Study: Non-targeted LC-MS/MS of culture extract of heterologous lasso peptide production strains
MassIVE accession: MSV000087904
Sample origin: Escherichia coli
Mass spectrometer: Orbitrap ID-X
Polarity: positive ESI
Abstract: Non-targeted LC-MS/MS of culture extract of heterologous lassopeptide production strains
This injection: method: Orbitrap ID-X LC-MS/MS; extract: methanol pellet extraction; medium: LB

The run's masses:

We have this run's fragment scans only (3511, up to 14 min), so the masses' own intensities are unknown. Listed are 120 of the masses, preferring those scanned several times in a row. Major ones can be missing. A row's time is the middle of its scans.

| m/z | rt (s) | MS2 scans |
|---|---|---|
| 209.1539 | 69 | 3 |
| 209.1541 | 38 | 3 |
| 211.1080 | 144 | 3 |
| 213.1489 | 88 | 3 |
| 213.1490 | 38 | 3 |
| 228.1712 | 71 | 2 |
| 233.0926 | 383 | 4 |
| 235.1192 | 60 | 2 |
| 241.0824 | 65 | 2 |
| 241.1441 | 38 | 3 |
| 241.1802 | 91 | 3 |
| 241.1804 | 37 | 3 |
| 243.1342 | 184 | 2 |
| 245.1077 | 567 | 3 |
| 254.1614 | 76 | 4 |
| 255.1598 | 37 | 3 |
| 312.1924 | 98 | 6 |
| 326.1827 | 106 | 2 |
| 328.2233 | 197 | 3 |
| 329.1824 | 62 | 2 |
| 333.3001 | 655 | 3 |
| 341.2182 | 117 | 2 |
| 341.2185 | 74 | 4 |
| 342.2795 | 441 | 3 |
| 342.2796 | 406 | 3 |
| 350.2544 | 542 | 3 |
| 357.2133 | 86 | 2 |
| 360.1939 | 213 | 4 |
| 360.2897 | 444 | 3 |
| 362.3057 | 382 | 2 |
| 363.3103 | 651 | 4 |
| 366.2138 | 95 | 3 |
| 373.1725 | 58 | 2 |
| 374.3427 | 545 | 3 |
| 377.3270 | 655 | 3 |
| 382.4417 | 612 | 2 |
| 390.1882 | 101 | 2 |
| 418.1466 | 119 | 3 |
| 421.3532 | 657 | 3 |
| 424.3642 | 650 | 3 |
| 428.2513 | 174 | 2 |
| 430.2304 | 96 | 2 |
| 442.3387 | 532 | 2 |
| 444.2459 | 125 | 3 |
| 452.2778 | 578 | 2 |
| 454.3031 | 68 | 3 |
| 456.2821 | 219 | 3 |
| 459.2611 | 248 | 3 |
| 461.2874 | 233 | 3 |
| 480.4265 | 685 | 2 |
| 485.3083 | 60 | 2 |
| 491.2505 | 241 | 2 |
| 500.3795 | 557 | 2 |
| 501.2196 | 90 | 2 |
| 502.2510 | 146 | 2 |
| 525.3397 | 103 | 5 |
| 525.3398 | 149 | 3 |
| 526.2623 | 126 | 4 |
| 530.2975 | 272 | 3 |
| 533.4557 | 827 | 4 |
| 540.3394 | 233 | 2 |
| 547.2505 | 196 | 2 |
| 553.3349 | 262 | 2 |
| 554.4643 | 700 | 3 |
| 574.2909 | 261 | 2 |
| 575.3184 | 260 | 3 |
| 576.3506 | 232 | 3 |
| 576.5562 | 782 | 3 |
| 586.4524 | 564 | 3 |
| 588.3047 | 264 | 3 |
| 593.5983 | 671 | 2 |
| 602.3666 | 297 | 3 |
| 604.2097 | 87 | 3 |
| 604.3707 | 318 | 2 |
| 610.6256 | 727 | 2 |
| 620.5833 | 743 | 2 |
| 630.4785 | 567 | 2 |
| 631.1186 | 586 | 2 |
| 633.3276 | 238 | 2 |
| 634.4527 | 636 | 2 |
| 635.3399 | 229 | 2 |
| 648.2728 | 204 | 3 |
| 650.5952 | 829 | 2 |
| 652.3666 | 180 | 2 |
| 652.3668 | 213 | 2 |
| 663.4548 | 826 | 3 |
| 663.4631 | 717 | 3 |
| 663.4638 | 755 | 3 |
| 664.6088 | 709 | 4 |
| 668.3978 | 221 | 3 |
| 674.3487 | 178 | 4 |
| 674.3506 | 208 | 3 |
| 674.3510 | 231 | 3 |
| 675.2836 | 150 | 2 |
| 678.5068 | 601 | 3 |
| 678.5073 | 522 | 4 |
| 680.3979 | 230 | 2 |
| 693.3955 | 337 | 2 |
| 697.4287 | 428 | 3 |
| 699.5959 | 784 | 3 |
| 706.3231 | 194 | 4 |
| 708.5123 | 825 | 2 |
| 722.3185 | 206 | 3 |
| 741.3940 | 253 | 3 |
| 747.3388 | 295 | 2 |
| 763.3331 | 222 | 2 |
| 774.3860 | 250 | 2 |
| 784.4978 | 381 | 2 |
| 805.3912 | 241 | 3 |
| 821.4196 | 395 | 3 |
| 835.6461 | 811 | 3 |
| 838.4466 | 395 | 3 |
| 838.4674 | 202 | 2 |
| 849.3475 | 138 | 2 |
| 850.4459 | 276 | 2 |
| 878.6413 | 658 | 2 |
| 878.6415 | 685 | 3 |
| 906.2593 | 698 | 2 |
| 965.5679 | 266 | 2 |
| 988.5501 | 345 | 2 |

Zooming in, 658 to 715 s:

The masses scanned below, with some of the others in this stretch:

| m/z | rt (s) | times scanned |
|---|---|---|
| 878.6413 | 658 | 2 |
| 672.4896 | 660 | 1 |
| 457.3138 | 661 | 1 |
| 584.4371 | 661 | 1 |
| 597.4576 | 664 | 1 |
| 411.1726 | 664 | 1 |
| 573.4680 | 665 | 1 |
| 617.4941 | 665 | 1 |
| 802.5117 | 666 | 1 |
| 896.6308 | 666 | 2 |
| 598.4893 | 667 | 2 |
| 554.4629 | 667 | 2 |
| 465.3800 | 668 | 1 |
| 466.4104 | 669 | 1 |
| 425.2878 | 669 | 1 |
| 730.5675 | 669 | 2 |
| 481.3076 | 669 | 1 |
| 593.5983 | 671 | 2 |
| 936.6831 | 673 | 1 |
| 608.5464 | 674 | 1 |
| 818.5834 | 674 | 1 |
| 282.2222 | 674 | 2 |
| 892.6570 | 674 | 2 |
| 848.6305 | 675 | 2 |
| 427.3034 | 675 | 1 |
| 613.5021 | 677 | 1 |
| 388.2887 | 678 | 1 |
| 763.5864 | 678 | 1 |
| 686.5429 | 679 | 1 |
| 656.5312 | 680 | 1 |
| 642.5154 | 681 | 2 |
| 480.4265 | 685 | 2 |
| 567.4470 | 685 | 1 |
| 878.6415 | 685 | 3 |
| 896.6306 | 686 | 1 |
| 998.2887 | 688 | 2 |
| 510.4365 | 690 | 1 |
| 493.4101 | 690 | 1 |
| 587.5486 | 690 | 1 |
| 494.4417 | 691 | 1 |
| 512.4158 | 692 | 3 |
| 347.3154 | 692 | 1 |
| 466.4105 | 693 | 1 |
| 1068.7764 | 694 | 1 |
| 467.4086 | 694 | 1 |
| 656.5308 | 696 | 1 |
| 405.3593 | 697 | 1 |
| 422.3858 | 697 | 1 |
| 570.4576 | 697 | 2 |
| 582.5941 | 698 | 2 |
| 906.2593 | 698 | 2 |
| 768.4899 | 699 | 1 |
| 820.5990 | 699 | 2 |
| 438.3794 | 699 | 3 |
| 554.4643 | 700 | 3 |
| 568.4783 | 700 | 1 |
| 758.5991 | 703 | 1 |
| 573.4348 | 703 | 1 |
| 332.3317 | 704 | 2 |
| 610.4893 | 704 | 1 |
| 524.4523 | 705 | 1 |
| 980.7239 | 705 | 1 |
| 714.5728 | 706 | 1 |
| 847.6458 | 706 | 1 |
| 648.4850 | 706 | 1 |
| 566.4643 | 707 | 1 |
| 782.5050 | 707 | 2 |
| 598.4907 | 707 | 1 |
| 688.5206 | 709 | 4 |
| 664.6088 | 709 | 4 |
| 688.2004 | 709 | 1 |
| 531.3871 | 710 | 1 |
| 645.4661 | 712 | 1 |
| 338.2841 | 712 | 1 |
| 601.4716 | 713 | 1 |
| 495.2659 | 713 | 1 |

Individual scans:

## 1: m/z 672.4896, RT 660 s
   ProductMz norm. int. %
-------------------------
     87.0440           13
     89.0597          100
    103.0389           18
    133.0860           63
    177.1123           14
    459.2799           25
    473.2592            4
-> Likely formula C33H66O12 ([M+NH4]+, ion C33H70NO12+).
Chance of each structure for C33H66O12 [M+NH4]+: CCCCCCCCCCCCC(=O)OCCOCCOCCOCCOCCOCCOCCOCCOCCOCCO (in silico) 0.09 | CCCCCCCCCCCCCOC(=O)COCCOCCOCCOCCOCCOCCOCCOCCOCCO (in silico) 0.04 | not listed 0.87
Peaks: 87.0440 C4H7O2+ | 89.0597 C4H9O2+ | 103.0389 C4H7O3+ | 133.0860 C6H13O3+ | 177.1123 C8H17O4+ | 459.2799 C20H43O11+ | 473.2592 C20H41O12+ loss of C13H29N

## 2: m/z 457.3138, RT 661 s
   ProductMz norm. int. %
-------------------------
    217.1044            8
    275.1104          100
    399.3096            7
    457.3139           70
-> Likely formula C23H46O7 ([M+Na]+, ion C23H46NaO7+). This scan alone may not settle the call.
Chance of each structure for C23H46O7 [M+Na]+: CCCCCCCCCCCCCOCCOCCOCCOCCOCC(=O)O 0.21 | not listed 0.79
Peaks: 217.1044 C8H18NaO5+ | 275.1104 C10H20NaO7+ loss of C13H26 | 457.3139 precursor

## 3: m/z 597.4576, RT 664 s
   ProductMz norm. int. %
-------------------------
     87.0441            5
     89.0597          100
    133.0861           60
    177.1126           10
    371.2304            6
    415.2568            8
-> Likely formula C31H64O10 ([M+H]+, ion C31H65O10+).
Chance of each structure for C31H64O10 [M+H]+: CCCCCCCCCCCCCOCCOCCOCCOCCOCCOCCOCCOCCOCCO 0.15 | not listed 0.85
Peaks: 87.0441 C4H7O2+ | 89.0597 C4H9O2+ | 133.0861 C6H13O3+ | 177.1126 C8H17O4+

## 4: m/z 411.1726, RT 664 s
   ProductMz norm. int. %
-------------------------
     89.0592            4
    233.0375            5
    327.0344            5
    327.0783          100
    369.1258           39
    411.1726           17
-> Likely formula C24H27O4P ([M+H]+, ion C24H28O4P+).
Chance of each structure for C24H27O4P [M+H]+: Bis(2-isopropylphenyl) phenyl phosphate, CC(C)c1ccccc1OP(=O)(Oc1ccccc1)Oc1ccccc1C(C)C 0.18 | not listed 0.82
Peaks: 327.0783 C18H16O4P+ loss of C6H12 | 369.1258 C21H22O4P+ loss of C3H6 | 411.1726 precursor

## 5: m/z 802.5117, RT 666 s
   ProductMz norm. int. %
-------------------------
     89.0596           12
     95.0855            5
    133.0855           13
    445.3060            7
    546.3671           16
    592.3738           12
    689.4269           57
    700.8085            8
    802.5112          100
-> Small ions: 95.0855 C7H11+, 89.0596 C4H9O2+.

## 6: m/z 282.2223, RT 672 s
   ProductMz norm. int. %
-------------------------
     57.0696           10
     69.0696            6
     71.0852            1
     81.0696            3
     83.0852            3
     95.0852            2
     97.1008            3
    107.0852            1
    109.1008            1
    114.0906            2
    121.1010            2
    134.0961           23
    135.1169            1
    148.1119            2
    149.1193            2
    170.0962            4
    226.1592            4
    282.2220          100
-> [M+H]+ of C20H27N. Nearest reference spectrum DBDPA, CC(C)(C)c1ccc(Nc2ccc(C(C)(C)C)cc2)cc1; the fit is partial, so an isomer is as likely.
Peaks: 57.0696 C4H9+ | 134.0961 C9H12N+ loss of C11H16 | 148.1119 C10H14N+ loss of C10H14 | 170.0962 C12H12N+ loss of C8H16 | 226.1592 C16H20N+ loss of C4H8 | 282.2220 precursor

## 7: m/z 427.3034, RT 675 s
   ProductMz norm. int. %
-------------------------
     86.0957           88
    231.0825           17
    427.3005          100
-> Tentatively leupeptin, CC(=O)NC(CC(C)C)C(=O)NC(CC(C)C)C(=O)NC(C=O)CCCNC(=N)N or a related isomer (C20H38N6O4, [M+H]+).
Peaks: 86.0957 C5H12N+ | 231.0825 C6H11N6O4+ loss of C14H28 | 427.3005 precursor

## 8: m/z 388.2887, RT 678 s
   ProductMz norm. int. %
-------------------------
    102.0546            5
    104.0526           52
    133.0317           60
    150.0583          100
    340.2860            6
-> Putatively Met-C16:0 (C21H41NO3S, [M+H]+): CCCCCCCCCCCCCCCC(=O)NC(CCSC)C(=O)O Branching and double-bond position are not determined by this spectrum.
Peaks: 102.0546 C4H8NO2+ | 104.0526 C4H10NS+ | 133.0317 C5H9O2S+ | 150.0583 C5H12NO2S+

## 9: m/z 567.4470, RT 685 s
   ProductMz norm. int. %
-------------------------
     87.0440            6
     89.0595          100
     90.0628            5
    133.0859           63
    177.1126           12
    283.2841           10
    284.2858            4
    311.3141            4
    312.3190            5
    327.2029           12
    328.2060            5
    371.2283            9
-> Likely formula C30H62O9 ([M+H]+, ion C30H63O9+).
Peaks: 87.0440 C4H7O2+ | 89.0595 C4H9O2+ | 133.0859 C6H13O3+ | 177.1126 C8H17O4+ | 371.2283 C16H35O9+ loss of C14H28

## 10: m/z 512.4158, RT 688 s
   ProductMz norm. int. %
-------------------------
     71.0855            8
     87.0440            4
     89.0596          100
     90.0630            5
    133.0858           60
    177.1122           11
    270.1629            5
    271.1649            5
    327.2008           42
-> Likely formula C26H54O8 ([M+NH4]+, ion C26H58NO8+).
Peaks: 71.0855 C5H11+ | 87.0440 C4H7O2+ | 89.0596 C4H9O2+ | 133.0858 C6H13O3+ | 177.1122 C8H17O4+ | 327.2008 C14H31O8+ loss of C12H27N

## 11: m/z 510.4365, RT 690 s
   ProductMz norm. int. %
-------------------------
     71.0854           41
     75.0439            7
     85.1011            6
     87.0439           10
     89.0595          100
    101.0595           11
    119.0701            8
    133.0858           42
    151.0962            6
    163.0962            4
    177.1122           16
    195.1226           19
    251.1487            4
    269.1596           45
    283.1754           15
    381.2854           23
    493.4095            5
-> Likely formula C27H56O7 ([M+NH4]+, ion C27H60NO7+).
Peaks: 71.0854 C5H11+ | 75.0439 C3H7O2+ | 85.1011 C6H13+ | 87.0439 C4H7O2+ | 101.0595 C5H9O2+ | 119.0701 C5H11O3+ | 151.0962 C6H15O4+ | 163.0962 C7H15O4+ | 195.1226 C8H19O5+ | 251.1487 C11H23O6+ | 269.1596 C11H25O7+ | 283.1754 C12H27O7+ | 381.2854 C19H41O7+ loss of C8H19N | 493.4095 C27H57O7+ loss of NH3

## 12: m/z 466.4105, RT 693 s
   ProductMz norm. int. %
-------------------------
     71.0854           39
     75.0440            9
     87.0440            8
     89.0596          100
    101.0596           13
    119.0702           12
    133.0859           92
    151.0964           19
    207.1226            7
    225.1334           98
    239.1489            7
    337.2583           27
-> Likely formula C25H52O6 ([M+NH4]+, ion C25H56NO6+).
Peaks: 71.0854 C5H11+ | 75.0440 C3H7O2+ | 87.0440 C4H7O2+ | 101.0596 C5H9O2+ | 119.0702 C5H11O3+ | 151.0964 C6H15O4+ | 207.1226 C9H19O5+ | 225.1334 C9H21O6+ | 239.1489 C10H23O6+ | 337.2583 C17H37O6+ loss of C8H19N

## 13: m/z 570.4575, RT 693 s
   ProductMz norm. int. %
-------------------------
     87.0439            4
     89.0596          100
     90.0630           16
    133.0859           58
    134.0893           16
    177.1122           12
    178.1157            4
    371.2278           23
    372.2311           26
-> Likely formula C29H60O9 ([M+NH4]+, ion C29H64NO9+).
Chance of each structure for C29H60O9 [M+NH4]+: CCCCCCCCCCCC(C)OCCOCCOCCOCCOCCOCCOCCOCCO 0.26 | CCCCCCCCCCCCCOCCOCCOCCOCCOCCOCCOCCOCCO 0.14 | CCCCCCCCCCC(CC)OCCOCCOCCOCCOCCOCCOCCOCCO (in silico) 0.04 | CCCCCCC(CCCCCC)OCCOCCOCCOCCOCCOCCOCCOCCO (in silico) 0.03 | not listed 0.53
Peaks: 87.0439 C4H7O2+ | 89.0596 C4H9O2+ | 133.0859 C6H13O3+ | 177.1122 C8H17O4+ | 371.2278 C16H35O9+ loss of C13H29N

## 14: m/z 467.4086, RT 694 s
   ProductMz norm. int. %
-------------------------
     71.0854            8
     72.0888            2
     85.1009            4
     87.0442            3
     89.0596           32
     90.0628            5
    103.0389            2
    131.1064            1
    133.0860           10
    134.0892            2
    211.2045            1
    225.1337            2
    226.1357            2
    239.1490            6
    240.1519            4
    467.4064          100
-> Small ions: 133.0860 C6H13O3+, 103.0389 C4H7O3+, 89.0596 C4H9O2+, 87.0442 C4H7O2+, 85.1009 C6H13+, 71.0854 C5H11+.

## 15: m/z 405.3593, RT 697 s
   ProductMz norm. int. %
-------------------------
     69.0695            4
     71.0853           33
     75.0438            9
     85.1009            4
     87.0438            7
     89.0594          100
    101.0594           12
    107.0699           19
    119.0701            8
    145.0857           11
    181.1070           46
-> Likely formula C23H48O5 ([M+H]+, ion C23H49O5+). Class: Glycerolipids.
Chance of each structure for C23H48O5 [M+H]+: CCCCCCCCCCCCCCCCOCC(O)COCCOCCO (in silico) 0.09 | 3-(3-hexadecoxy-2-methoxypropoxy)propane-1,2-diol, CCCCCCCCCCCCCCCCOCC(COCC(O)CO)OC 0.03 | 1-octoxy-3-[2-(2-octoxyethoxy)ethoxy]propan-2-ol, CCCCCCCCOCCOCCOCC(O)COCCCCCCCC 0.03 | not listed 0.85
Peaks: 69.0695 C5H9+ | 71.0853 C5H11+ | 75.0438 C3H7O2+ | 85.1009 C6H13+ | 87.0438 C4H7O2+ | 101.0594 C5H9O2+ | 107.0699 C4H11O3+ | 119.0701 C5H11O3+ | 145.0857 C7H13O3+ | 181.1070 C7H17O5+

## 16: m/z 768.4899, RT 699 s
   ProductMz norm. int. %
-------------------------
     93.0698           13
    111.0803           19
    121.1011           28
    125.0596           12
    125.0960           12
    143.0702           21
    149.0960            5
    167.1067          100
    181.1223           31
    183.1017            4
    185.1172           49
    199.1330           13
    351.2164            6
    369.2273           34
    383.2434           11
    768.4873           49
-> Neutral formula C41H66O12 ([M+NH4]+); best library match Monactin, SMILES O1C(=O)C(C)C2CCC(CC(C)OC(=O)C(C)C3CCC(CC(C)OC(=O)C(C)C4CCC(CC(CC)OC(=O)C(C)C5CCC(CC1C)O5)O4)O3)O2. A positional isomer or stereoisomer could give the same spectrum.
Peaks: 93.0698 C7H9+ | 111.0803 C7H11O+ | 121.1011 C9H13+ | 125.0596 C7H9O2+ | 125.0960 C8H13O+ | 143.0702 C7H11O3+ | 149.0960 C10H13O+ | 167.1067 C10H15O2+ | 181.1223 C11H17O2+ | 183.1017 C10H15O3+ | 185.1172 C10H17O3+ | 199.1330 C11H19O3+ | 351.2164 C20H31O5+ | 369.2273 C20H33O6+ | 383.2434 C21H35O6+ | 768.4873 precursor

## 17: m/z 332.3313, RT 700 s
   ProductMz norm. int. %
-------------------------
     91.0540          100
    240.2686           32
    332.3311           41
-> [M]+ of C23H42N: Benzyl-dimethyl-tetradecylammonium, CCCCCCCCCCCCCC[N+](C)(C)Cc1ccccc1, or an isomer much like it.
Peaks: 91.0540 C7H7+ | 240.2686 C16H34N+ loss of C7H8 | 332.3311 precursor

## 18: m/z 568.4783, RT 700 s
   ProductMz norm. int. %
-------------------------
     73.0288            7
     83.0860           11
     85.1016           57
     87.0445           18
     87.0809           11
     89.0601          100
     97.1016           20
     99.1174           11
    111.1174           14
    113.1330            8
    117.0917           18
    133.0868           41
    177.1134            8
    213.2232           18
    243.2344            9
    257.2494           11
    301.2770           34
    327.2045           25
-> The ion is C30H66NO8+.
Peaks: 73.0288 C3H5O2+ | 83.0860 C6H11+ | 85.1016 C6H13+ | 87.0445 C4H7O2+ | 87.0809 C5H11O+ | 97.1016 C7H13+ | 99.1174 C7H15+ | 111.1174 C8H15+ | 113.1330 C8H17+ | 117.0917 C6H13O2+ | 301.2770 C21H35N+•

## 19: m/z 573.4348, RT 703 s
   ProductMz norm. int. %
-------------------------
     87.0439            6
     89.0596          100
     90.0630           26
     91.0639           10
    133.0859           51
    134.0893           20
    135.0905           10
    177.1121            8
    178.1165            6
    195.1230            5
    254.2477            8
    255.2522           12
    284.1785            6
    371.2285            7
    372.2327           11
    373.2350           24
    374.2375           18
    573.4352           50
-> Tentatively CCCCCCCCCCCCCCCCOCCOCCOCCOCCOCCOCCOCCO or a related isomer (C30H62O8, [M+Na]+). Another ion of the same compound would help confirm this.
Peaks: 87.0439 C4H7O2+ | 195.1230 C8H19O5+ | 573.4352 precursor

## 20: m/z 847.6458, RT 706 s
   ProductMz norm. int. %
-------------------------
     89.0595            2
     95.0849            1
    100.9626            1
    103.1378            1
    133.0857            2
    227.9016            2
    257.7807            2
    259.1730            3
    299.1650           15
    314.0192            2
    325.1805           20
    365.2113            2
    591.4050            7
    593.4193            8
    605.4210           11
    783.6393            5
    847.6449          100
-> Small ions: 133.0857 C6H13O3+, 89.0595 C4H9O2+.

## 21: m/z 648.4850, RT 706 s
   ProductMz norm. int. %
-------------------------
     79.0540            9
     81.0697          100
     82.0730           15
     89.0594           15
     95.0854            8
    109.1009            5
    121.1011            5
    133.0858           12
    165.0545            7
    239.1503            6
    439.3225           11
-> Small ions: 133.0858 C6H13O3+, 109.1009 C8H13+, 95.0854 C7H11+, 89.0594 C4H9O2+, 81.0697 C6H9+, 79.0540 C6H7+.

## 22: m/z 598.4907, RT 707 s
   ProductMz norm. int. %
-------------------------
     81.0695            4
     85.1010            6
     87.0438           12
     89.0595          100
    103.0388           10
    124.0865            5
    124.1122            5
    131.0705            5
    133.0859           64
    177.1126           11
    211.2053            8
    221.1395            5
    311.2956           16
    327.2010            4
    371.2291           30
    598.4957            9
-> Likely formula C31H64O9 ([M+NH4]+, ion C31H68NO9+).
Chance of each structure for C31H64O9 [M+NH4]+: CCCCCCCCCCCCCCCOCCOCCOCCOCCOCCOCCOCCOCCO 0.26 | CCCCCCCCCCCCCC(C)OCCOCCOCCOCCOCCOCCOCCOCCO (in silico) 0.05 | CC(C)CCCC(C)CCCC(C)CCOCCOCCOCCOCCOCCOCCOCCOCCO 0.04 | not listed 0.65
Peaks: 81.0695 C6H9+ | 85.1010 C6H13+ | 87.0438 C4H7O2+ | 103.0388 C4H7O3+ | 131.0705 C6H11O3+ | 211.2053 C14H27O+ | 311.2956 C20H39O2+ | 327.2010 C14H31O8+ | 598.4957 precursor

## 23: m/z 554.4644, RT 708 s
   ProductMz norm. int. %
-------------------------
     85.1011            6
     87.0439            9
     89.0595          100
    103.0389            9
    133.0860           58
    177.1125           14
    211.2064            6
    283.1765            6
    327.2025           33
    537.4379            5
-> Likely formula C29H60O8 ([M+NH4]+, ion C29H64NO8+).
Chance of each structure for C29H60O8 [M+NH4]+: CCCCCCCCCCCCCCCOCCOCCOCCOCCOCCOCCOCCO 0.24 | CCCCCCCCCCCCCC(C)OCCOCCOCCOCCOCCOCCOCCO (in silico) 0.06 | not listed 0.70
Peaks: 85.1011 C6H13+ | 87.0439 C4H7O2+ | 103.0389 C4H7O3+ | 211.2064 C14H27O+ | 327.2025 C14H31O8+ | 537.4379 C29H61O8+ loss of NH3

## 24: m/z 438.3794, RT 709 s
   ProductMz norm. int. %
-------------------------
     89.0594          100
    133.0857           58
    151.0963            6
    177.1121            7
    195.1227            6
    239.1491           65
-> Likely formula C23H48O6 ([M+NH4]+, ion C23H52NO6+). Class: Organooxygen compounds.
Chance of each structure for C23H48O6 [M+NH4]+: 2-[2-[2-[2-(2-tridecoxyethoxy)ethoxy]ethoxy]ethoxy]ethanol, CCCCCCCCCCCCCOCCOCCOCCOCCOCCO 0.20 | CCCCCCCCCCCC(C)OCCOCCOCCOCCOCCO (in silico) 0.11 | not listed 0.69
Peaks: 151.0963 C6H15O4+ | 195.1227 C8H19O5+ | 239.1491 C10H23O6+ loss of C13H29N

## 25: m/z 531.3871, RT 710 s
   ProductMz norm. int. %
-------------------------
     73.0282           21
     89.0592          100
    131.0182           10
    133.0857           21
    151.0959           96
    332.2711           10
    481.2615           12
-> Likely formula C27H56O8 ([M+Na]+, ion C27H56NaO8+). Another ion of the same compound would help confirm this.
Peaks: 73.0282 C3H5O2+ | 151.0959 C6H15O4+

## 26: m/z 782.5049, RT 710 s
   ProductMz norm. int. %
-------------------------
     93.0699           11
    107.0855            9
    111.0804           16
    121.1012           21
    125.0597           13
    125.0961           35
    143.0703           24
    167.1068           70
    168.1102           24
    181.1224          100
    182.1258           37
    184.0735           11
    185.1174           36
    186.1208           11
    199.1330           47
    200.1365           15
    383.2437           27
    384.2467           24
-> Formula C42H68O12, ion [M+NH4]+. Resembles Dinactin (CCC1CC2CCC(O2)C(C)C(=O)OC(C)CC2CCC(O2)C(C)C(=O)OC(CC)CC2CCC(O2)C(C)C(=O)OC(C)CC2CCC(O2)C(C)C(=O)O1) but not peak for peak; possibly an isomer.
Peaks: 93.0699 C7H9+ | 111.0804 C7H11O+ | 121.1012 C9H13+ | 125.0961 C8H13O+ | 143.0703 C7H11O3+ | 167.1068 C10H15O2+ | 181.1224 C11H17O2+ | 185.1174 C10H17O3+ | 199.1330 C11H19O3+ | 383.2437 C21H35O6+

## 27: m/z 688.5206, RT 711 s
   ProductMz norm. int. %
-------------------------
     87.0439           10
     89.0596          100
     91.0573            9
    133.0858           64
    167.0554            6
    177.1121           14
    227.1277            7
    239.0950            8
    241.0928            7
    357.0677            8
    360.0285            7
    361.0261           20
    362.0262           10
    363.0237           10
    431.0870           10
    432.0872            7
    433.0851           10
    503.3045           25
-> Tentative composition C34H74NO12+. This scan alone may not settle the call.
Peaks: 87.0439 C4H7O2+ | 89.0596 C4H9O2+ | 133.0858 C6H13O3+ | 167.0554 C5H11O6+ | 177.1121 C8H17O4+ | 227.1277 C12H19O4+ | 503.3045 C22H47O12+ loss of C12H27N

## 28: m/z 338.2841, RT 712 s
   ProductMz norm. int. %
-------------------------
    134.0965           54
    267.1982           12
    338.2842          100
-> The ion is C24H36N+. Class: Benzene and substituted derivatives.
Peaks: 134.0965 C9H12N+ | 267.1982 C19H25N+• | 338.2842 precursor

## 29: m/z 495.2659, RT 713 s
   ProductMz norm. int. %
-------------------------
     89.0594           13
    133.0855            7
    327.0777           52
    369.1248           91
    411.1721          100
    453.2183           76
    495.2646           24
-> Likely formula C30H39O4P ([M+H]+, ion C30H40O4P+).
Chance of each structure for C30H39O4P [M+H]+: bis[2,6-di(propan-2-yl)phenyl] phenyl phosphate, CC(C)c1cccc(C(C)C)c1OP(=O)(Oc1ccccc1)Oc1c(C(C)C)cccc1C(C)C 0.25 | bis[2,4-di(propan-2-yl)phenyl] phenyl phosphate, CC(C)c1ccc(OP(=O)(Oc2ccccc2)Oc2ccc(C(C)C)cc2C(C)C)c(C(C)C)c1 0.13 | CC(C)c1ccc(OP(=O)(Oc2ccccc2)Oc2ccc(C(C)C)c(C(C)C)c2)cc1C(C)C (in silico) 0.03 | not listed 0.59
Peaks: 327.0777 C18H16O4P+ loss of C12H24 | 369.1248 C21H22O4P+ loss of C9H18 | 411.1721 C24H28O4P+ loss of C6H12 | 453.2183 C27H34O4P+ loss of C3H6 | 495.2646 precursor

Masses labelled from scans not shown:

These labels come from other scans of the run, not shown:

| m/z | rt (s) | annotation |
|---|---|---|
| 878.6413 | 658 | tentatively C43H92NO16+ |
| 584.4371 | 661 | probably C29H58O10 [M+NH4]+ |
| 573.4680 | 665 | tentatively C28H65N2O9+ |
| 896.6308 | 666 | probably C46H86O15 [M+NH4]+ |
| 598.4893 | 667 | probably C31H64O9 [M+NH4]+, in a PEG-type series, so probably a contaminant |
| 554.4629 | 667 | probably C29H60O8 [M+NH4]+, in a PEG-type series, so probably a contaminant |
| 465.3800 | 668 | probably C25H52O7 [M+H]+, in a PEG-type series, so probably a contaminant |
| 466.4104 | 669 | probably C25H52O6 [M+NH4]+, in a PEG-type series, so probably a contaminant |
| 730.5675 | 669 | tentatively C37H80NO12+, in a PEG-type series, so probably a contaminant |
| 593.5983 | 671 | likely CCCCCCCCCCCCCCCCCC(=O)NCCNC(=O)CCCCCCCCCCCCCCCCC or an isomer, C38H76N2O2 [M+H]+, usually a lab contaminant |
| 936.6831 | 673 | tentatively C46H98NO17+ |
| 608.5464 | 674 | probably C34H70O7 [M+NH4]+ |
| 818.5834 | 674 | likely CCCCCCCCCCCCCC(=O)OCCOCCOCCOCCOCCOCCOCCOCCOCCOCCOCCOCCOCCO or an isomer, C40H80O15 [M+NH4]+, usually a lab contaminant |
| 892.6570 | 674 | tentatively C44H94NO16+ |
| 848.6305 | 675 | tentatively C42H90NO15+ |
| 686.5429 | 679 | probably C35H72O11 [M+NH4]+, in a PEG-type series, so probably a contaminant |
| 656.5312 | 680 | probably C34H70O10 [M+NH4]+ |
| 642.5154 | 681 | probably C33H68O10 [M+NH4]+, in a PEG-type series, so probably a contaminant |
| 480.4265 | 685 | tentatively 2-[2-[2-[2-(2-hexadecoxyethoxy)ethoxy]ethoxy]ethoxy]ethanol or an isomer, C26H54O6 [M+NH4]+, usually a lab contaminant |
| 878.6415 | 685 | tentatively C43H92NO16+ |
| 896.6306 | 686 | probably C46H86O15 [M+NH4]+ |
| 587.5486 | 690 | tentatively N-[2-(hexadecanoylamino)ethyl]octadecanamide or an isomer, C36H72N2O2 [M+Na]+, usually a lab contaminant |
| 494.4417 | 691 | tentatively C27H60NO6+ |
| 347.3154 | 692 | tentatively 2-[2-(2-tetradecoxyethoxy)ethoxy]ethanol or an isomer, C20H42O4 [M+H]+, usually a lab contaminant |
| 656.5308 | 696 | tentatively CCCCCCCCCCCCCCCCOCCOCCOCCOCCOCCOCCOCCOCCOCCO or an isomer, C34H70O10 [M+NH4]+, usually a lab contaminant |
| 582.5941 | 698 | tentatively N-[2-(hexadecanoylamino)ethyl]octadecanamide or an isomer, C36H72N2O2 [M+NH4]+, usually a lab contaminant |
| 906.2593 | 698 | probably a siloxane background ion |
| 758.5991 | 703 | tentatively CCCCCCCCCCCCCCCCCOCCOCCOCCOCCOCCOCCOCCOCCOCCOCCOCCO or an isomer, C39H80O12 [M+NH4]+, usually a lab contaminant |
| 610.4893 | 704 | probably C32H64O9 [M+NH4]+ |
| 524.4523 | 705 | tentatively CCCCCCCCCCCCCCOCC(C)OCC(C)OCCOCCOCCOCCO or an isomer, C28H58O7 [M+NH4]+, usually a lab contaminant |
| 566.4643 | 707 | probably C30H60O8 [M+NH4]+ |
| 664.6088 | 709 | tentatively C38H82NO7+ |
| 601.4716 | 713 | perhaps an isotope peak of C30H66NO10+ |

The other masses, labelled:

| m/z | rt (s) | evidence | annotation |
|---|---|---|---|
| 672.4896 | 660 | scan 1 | probably C33H66O12 [M+NH4]+ |
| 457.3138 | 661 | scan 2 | probably C23H46O7 [M+Na]+ |
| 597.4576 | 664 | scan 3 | probably C31H64O10 [M+H]+ |
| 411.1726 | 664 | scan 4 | probably C24H27O4P [M+H]+ |
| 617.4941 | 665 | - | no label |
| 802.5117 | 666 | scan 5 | no label |
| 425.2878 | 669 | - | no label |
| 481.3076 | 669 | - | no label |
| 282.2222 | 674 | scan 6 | tentatively DBDPA or an isomer, C20H27N [M+H]+, usually a lab contaminant |
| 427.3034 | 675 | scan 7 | tentatively leupeptin or an isomer, C20H38N6O4 [M+H]+ |
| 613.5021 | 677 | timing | probably [M+Na]+ of the molecule that gives 608.5464 (C34H70O7) |
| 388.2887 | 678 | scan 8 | putatively Met-C16:0 or an isomer, C21H41NO3S [M+H]+ |
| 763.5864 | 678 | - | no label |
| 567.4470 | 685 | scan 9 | probably C30H62O9 [M+H]+ |
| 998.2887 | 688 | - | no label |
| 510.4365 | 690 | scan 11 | probably C27H56O7 [M+NH4]+, in a PEG-type series, so probably a contaminant |
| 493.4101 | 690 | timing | probably [M+H]+ of the molecule that gives 510.4365 (C27H56O7), in a PEG-type series, so probably a contaminant |
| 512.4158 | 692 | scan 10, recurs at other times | probably C26H54O8 [M+NH4]+ (perhaps background, or a peak's tail) |
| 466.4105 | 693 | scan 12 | probably C25H52O6 [M+NH4]+, in a PEG-type series, so probably a contaminant |
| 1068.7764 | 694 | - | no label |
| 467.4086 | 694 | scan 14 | no label |
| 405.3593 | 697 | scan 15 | probably C23H48O5 [M+H]+ |
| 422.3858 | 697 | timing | probably [M+NH4]+ of the molecule that gives 405.3593 (C23H48O5) |
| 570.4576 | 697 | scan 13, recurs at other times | probably C29H60O9 [M+NH4]+ (perhaps background, or a peak's tail) |
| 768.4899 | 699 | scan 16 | putatively Monactin, C41H66O12 [M+NH4]+ |
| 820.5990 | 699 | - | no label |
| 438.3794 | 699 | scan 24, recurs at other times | probably C23H48O6 [M+NH4]+ (perhaps background, or a peak's tail) |
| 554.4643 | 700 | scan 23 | probably C29H60O8 [M+NH4]+, in a PEG-type series, so probably a contaminant |
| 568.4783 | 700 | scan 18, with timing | probably [M+NH4]+ of the molecule that gives 573.4348 (tentatively CCCCCCCCCCCCCCCCOCCOCCOCCOCCOCCOCCOCCO or an isomer), usually a lab contaminant |
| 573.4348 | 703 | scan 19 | tentatively CCCCCCCCCCCCCCCCOCCOCCOCCOCCOCCOCCOCCO or an isomer, C30H62O8 [M+Na]+, usually a lab contaminant |
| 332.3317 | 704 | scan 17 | Benzyl-dimethyl-tetradecylammonium or an isomer, C23H42N [M]+, usually a lab contaminant |
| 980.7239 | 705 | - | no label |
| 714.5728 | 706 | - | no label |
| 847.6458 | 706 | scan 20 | no label |
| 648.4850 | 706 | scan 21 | no label |
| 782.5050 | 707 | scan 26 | tentatively Dinactin or an isomer, C42H68O12 [M+NH4]+ |
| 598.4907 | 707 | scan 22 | probably C31H64O9 [M+NH4]+ |
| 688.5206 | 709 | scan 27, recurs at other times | tentatively C34H74NO12+ (perhaps background, or a peak's tail) |
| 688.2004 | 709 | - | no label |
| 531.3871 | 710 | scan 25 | probably C27H56O8 [M+Na]+ |
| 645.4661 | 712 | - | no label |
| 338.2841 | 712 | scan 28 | C24H36N+ |
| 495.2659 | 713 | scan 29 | probably C30H39O4P [M+H]+ |

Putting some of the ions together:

- At 674 s, 2 masses probably come from one molecule, C34H70O7: 608.5464 [M+NH4]+ and 613.5021 [M+Na]+.
- At 690 s, 2 masses probably come from one molecule, C27H56O7, in a PEG-type series, so probably a contaminant: 510.4365 [M+NH4]+ and 493.4101 [M+H]+.
- At 697 s, 2 masses probably come from one molecule, C23H48O5: 405.3593 [M+H]+ and 422.3858 [M+NH4]+.
- At 703 s, 2 masses probably come from one molecule, tentatively CCCCCCCCCCCCCCCCOCCOCCOCCOCCOCCOCCOCCO or an isomer (C30H62O8), usually a lab contaminant: 573.4348 [M+Na]+ and 568.4783 [M+NH4]+.